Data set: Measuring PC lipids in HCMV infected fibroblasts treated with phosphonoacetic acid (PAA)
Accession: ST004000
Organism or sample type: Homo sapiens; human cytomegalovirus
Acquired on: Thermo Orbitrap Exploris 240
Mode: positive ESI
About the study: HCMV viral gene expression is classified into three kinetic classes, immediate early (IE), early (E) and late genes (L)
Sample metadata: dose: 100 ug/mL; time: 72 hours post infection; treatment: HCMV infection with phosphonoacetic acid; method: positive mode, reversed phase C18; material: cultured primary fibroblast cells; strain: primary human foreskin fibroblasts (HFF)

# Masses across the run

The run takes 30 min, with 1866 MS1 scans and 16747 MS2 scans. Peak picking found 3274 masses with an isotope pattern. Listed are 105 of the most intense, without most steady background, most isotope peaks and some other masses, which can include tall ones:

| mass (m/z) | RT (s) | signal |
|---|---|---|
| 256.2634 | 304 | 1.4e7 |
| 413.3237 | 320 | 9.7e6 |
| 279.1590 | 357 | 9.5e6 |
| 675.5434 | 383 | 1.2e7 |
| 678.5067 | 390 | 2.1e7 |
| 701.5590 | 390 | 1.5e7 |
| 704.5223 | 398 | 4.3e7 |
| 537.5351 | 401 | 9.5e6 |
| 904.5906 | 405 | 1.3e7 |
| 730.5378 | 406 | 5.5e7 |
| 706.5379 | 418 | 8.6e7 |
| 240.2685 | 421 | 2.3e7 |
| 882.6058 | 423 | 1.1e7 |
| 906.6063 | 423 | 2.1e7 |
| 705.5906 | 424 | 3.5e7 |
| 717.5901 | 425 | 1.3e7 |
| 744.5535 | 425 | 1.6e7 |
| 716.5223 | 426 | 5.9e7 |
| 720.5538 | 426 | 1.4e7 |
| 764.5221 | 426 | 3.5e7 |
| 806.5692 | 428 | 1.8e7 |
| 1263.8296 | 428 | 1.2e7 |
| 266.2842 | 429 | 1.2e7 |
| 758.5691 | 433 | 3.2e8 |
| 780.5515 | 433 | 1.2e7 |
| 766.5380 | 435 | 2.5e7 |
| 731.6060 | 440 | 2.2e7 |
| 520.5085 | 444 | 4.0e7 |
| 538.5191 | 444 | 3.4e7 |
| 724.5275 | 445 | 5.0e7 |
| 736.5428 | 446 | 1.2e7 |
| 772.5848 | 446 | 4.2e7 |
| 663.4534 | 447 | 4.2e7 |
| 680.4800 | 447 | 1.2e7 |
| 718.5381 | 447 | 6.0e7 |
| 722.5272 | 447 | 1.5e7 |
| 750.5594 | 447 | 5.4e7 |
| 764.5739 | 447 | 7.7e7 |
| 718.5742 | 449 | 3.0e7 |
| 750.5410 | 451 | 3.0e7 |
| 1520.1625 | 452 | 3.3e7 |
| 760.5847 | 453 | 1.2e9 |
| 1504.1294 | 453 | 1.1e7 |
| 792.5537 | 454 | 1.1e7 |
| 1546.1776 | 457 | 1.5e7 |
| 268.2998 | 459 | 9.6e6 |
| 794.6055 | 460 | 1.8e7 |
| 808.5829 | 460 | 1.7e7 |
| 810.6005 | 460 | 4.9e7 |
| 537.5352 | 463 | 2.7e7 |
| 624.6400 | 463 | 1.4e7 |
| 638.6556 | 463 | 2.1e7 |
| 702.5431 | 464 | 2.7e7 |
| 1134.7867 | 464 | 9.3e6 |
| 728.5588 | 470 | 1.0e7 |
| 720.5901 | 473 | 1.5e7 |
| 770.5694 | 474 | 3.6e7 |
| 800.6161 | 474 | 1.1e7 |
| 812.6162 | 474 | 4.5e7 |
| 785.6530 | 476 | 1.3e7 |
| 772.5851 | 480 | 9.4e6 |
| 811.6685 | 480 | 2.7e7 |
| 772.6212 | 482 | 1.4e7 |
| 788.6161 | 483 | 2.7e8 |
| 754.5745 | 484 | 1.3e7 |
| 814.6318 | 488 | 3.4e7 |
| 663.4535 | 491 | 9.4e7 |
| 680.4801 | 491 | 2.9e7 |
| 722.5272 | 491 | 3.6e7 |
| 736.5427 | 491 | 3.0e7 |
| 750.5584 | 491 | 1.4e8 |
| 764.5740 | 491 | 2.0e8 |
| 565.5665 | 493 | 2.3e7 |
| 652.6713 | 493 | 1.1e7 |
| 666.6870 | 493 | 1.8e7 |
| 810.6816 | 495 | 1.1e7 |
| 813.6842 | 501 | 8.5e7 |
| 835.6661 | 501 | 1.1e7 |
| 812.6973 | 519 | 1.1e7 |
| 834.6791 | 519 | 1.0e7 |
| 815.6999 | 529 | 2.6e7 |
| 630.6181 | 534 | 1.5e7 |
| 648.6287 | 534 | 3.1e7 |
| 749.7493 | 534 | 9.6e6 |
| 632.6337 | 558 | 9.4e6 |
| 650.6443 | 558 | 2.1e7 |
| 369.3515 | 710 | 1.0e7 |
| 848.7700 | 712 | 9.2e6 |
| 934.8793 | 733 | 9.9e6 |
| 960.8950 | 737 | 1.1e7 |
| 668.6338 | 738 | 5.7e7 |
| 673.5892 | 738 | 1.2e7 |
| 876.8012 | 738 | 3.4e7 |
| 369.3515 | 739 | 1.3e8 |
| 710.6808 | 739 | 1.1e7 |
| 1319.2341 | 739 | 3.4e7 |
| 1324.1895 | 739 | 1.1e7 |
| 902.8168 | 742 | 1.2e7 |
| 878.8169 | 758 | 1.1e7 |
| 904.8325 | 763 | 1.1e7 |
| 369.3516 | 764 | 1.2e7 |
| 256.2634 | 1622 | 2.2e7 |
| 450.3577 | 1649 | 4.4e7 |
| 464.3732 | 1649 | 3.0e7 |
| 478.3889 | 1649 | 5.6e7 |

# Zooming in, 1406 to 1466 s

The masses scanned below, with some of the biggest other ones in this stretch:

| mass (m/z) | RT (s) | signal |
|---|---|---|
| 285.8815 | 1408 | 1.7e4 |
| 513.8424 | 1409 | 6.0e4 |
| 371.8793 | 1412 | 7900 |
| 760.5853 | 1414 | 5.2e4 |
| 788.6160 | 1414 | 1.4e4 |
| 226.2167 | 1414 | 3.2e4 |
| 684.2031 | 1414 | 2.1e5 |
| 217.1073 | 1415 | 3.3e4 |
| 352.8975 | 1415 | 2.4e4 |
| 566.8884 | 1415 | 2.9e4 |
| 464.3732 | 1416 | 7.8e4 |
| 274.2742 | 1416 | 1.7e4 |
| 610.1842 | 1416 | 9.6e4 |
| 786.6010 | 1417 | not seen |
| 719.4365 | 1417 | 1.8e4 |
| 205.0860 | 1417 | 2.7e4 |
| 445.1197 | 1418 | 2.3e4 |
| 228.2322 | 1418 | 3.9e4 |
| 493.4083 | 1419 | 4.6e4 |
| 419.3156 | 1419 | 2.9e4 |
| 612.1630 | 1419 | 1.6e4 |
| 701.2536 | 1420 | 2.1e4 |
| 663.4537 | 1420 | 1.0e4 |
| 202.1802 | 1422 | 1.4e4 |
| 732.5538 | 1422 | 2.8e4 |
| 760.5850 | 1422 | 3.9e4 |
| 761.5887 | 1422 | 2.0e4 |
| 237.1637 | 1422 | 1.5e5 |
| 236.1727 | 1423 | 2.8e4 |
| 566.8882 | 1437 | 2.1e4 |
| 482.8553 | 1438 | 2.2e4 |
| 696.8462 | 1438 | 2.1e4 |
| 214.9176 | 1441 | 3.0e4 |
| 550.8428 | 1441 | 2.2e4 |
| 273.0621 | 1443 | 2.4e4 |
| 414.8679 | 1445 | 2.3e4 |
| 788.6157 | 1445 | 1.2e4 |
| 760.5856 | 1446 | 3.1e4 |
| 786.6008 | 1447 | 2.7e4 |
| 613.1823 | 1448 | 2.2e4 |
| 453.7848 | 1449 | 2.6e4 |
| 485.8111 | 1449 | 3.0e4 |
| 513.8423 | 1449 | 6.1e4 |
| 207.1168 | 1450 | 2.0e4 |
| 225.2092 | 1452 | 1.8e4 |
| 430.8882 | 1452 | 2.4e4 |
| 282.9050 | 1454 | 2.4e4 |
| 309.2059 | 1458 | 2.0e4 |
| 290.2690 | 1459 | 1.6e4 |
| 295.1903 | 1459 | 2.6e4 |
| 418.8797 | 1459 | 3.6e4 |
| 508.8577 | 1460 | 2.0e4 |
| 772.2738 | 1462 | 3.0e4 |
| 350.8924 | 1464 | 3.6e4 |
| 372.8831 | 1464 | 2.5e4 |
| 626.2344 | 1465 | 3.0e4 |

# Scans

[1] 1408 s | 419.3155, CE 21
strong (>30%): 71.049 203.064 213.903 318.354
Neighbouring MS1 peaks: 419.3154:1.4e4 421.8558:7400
Ion formula probably C26H43O4+. Some main peaks are unassigned, so the spectrum may be mixed.

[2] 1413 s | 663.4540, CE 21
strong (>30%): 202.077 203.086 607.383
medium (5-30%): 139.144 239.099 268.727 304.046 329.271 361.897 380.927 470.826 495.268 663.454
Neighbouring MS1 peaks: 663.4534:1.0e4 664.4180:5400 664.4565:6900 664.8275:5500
Ion formula C42H64O4P+; adduct and structure open. A better scan would help confirm this.

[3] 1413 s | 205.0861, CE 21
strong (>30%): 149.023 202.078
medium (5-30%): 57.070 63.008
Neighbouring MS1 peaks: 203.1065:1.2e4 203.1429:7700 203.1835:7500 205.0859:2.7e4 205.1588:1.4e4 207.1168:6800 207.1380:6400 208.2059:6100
Ion formula probably C12H13O3+.

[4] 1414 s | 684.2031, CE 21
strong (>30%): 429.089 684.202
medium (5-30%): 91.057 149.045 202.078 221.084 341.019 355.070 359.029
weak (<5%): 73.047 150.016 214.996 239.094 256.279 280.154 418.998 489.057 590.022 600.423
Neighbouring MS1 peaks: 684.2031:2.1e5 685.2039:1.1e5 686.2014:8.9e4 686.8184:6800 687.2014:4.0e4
Reads as siloxane background ion. Estimated probability 0.95.

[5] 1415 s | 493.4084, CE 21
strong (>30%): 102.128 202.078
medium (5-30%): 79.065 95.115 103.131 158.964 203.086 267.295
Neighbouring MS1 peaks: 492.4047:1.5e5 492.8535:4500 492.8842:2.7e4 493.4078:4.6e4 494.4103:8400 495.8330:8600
Ion formula probably C30H54NO4+. The selected precursor is its M+1 isotope peak.

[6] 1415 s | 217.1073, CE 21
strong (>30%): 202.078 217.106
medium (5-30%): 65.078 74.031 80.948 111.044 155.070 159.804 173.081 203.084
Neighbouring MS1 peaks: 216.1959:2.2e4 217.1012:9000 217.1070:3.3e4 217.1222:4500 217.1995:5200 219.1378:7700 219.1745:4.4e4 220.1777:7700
Ion formula probably C10H17O5+. A better scan would help confirm this.

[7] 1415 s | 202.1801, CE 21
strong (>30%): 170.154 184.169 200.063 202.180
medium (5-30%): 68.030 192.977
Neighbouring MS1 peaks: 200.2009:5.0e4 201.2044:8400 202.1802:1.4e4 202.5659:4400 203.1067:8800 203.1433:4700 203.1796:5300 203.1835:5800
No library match. No confident formula. Precursor loses H2O to 184.169, CH4O to 170.154.

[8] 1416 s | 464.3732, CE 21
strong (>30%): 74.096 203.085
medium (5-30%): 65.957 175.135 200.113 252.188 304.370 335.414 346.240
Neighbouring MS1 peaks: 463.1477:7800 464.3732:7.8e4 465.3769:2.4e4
Ion formula probably C28H50NO4+. A better scan would help confirm this.

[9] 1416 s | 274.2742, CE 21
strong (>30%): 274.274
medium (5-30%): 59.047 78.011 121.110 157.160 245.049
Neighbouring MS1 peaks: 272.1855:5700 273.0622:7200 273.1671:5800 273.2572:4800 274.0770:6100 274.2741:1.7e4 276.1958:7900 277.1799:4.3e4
Ion formula probably C16H36NO2+.

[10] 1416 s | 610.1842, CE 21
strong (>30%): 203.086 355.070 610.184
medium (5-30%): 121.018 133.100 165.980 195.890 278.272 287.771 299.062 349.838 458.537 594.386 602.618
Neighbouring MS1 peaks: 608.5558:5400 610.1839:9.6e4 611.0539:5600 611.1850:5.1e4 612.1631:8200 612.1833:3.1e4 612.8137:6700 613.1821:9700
Reads as siloxane background ion. Estimated probability 0.95.

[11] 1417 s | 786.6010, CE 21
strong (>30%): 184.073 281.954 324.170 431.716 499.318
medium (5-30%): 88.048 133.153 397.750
[M+H]+ of PC 36:2, C44H84NO8P (rule-based lipid annotation). Only the total of carbons and double bonds is known.
Assigned peaks:
- 184.073: C5H15NO4P+
- 499.318: C27H48O6P+

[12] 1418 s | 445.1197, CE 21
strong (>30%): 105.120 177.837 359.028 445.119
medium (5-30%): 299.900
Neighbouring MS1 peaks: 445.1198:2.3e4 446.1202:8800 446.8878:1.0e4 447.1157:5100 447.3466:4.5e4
Reads as siloxane background ion. A better scan would help confirm this. Estimated probability 0.93.

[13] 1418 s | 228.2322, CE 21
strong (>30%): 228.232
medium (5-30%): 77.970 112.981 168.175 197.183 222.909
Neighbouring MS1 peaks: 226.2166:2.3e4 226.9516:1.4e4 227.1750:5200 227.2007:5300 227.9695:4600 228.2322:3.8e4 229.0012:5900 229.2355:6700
Ion formula probably C14H30NO+.

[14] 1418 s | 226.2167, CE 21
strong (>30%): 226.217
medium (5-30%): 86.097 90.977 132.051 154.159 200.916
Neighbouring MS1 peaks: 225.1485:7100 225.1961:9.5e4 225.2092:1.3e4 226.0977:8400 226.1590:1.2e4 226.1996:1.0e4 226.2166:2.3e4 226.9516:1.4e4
Ion formula probably C14H28NO+. Estimated probability 0.83. The spectrum may be mixed.
Assigned peaks:
- 86.097: C5H12N+ loss of C9H16O
- 154.159: C10H20N+ loss of C4H8O
- 226.217: precursor
Possible structures for C14H27NO [M+H]+ (probability):
- 2,6-ditert-butyl-3-methylpiperidin-4-one, CC1C(=O)CC(C(C)(C)C)NC1C(C)(C)C: 19%
- other: 81%

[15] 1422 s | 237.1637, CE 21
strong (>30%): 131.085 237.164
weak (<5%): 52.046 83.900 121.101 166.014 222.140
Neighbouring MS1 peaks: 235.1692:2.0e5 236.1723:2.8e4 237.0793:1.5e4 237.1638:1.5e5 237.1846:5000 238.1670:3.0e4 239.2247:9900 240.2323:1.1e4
Ion formula probably C18H21+. Estimated probability 0.86.
Assigned peaks:
- 131.085: C10H11+ loss of C8H10
- 222.140: C17H18+•
- 237.164: precursor

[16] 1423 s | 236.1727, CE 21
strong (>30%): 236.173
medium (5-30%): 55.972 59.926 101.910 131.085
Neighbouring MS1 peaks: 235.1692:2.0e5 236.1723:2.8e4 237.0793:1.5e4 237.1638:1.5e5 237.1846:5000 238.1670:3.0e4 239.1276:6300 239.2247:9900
Ion formula probably C15H23O2+. The selected precursor is its M+1 isotope peak. Estimated probability 0.87.

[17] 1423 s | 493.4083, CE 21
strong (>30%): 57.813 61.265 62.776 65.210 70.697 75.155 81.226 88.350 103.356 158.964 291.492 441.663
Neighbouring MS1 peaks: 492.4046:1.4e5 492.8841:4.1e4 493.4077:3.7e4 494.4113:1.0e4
Ion formula probably C30H54NO4+. The selected precursor is its M+1 isotope peak. The spectrum may be mixed.

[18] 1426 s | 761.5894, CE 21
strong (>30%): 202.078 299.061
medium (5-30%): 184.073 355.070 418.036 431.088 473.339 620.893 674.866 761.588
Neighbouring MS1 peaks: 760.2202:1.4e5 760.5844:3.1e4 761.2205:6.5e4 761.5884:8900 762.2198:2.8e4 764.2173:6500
Probably PC 34:1, C42H82NO8P, as [M+H]+. The selected precursor is its M+1 isotope peak. Estimated probability 0.71. The spectrum may be mixed.

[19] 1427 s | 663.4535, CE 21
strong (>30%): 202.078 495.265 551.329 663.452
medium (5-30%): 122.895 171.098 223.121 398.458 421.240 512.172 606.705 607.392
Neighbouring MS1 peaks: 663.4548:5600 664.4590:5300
[M+H]+ of C42H63O4P; a weak lead is Tris(2,4-di-tert-butylphenyl)phosphate, CC(C)(C)c1ccc(OP(=O)(Oc2ccc(C(C)(C)C)cc2C(C)(C)C)Oc2ccc(C(C)(C)C)cc2C(C)(C)C)c(C(C)(C)C)c1 or something close to it. Estimated probability 0.63.
Assigned peaks:
- 202.078: C16H10+•
- 495.265: C30H40O4P+ loss of C12H24
- 551.329: C34H48O4P+ loss of C8H16
- 607.392: C38H56O4P+ loss of C4H8
- 663.452: precursor
Possible structures for C42H63O4P [M+H]+ (probability):
- Tris(2,4-di-tert-butylphenyl)phosphate, CC(C)(C)c1ccc(OP(=O)(Oc2ccc(C(C)(C)C)cc2C(C)(C)C)Oc2ccc(C(C)(C)C)cc2C(C)(C)C)c(C(C)(C)C)c1: 20%
- tris(2,5-ditert-butylphenyl) phosphate, CC(C)(C)c1ccc(C(C)(C)C)c(OP(=O)(Oc2cc(C(C)(C)C)ccc2C(C)(C)C)Oc2cc(C(C)(C)C)ccc2C(C)(C)C)c1: 3%
- other: 77%

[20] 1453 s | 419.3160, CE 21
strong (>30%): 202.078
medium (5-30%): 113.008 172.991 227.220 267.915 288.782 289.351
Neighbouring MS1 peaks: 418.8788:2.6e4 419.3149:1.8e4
Ion formula probably C26H43O4+. A better scan would help confirm this. The spectrum may be mixed.

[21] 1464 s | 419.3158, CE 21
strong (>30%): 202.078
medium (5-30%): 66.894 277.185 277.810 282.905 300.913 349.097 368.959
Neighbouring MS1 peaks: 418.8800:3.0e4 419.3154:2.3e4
Ion formula probably C26H43O4+. A better scan would help confirm this. Some main peaks are unassigned, so the spectrum may be mixed. The spectrum may be mixed.

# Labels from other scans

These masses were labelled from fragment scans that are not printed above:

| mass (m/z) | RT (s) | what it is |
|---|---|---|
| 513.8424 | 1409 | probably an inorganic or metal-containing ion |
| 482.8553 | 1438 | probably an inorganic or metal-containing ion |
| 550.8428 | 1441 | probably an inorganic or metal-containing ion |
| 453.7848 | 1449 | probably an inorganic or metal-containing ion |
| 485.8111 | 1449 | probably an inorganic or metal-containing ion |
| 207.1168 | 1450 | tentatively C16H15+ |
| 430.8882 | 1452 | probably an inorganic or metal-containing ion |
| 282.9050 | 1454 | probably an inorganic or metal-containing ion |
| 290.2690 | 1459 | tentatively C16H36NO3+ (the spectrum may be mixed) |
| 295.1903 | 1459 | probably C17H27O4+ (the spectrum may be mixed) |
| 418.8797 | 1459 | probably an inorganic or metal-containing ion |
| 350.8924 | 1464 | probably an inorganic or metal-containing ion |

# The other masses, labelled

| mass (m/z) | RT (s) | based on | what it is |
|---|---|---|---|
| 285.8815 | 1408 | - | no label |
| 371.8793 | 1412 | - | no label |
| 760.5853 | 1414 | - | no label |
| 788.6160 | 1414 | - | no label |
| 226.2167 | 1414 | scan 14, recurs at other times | tentatively C14H28NO+ (the spectrum may be mixed) (perhaps background, or a peak's tail) |
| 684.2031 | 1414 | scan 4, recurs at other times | probably a siloxane background ion (perhaps background, or a peak's tail) |
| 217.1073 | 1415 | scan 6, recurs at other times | tentatively C10H17O5+ (perhaps background, or a peak's tail) |
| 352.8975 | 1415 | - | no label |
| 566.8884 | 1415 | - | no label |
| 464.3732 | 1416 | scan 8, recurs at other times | tentatively C28H50NO4+ (perhaps background, or a peak's tail) |
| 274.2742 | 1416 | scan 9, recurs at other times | tentatively C16H36NO2+ (perhaps background, or a peak's tail) |
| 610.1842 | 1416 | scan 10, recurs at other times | probably a siloxane background ion (perhaps background, or a peak's tail) |
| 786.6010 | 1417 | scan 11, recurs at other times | PC 36:2, C44H84NO8P [M+H]+ (not in the survey scan, so doubtful) (perhaps background, or a peak's tail) |
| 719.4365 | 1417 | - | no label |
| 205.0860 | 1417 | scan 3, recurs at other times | tentatively C12H13O3+ (perhaps background, or a peak's tail) |
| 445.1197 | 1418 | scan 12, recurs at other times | probably a siloxane background ion (perhaps background, or a peak's tail) |
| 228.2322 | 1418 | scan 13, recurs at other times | tentatively C14H30NO+ (perhaps background, or a peak's tail) |
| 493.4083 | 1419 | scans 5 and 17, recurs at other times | perhaps an isotope peak of C30H54NO4+ (perhaps background, or a peak's tail) |
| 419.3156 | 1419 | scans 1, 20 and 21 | tentatively C26H43O4+ (the spectrum may be mixed) |
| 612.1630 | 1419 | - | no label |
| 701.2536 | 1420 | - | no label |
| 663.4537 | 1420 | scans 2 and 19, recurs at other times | tentatively Tris(2,4-di-tert-butylphenyl)phosphate or an isomer, C42H63O4P [M+H]+, usually a lab contaminant (perhaps background, or a peak's tail) |
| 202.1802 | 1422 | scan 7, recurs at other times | no label (perhaps background, or a peak's tail) |
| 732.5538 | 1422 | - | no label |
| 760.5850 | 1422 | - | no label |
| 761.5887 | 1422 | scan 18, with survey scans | probably an isotope peak of 760.5850 |
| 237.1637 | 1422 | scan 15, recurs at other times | tentatively C18H21+ (perhaps background, or a peak's tail) |
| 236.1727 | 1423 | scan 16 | perhaps an isotope peak of C15H23O2+ |
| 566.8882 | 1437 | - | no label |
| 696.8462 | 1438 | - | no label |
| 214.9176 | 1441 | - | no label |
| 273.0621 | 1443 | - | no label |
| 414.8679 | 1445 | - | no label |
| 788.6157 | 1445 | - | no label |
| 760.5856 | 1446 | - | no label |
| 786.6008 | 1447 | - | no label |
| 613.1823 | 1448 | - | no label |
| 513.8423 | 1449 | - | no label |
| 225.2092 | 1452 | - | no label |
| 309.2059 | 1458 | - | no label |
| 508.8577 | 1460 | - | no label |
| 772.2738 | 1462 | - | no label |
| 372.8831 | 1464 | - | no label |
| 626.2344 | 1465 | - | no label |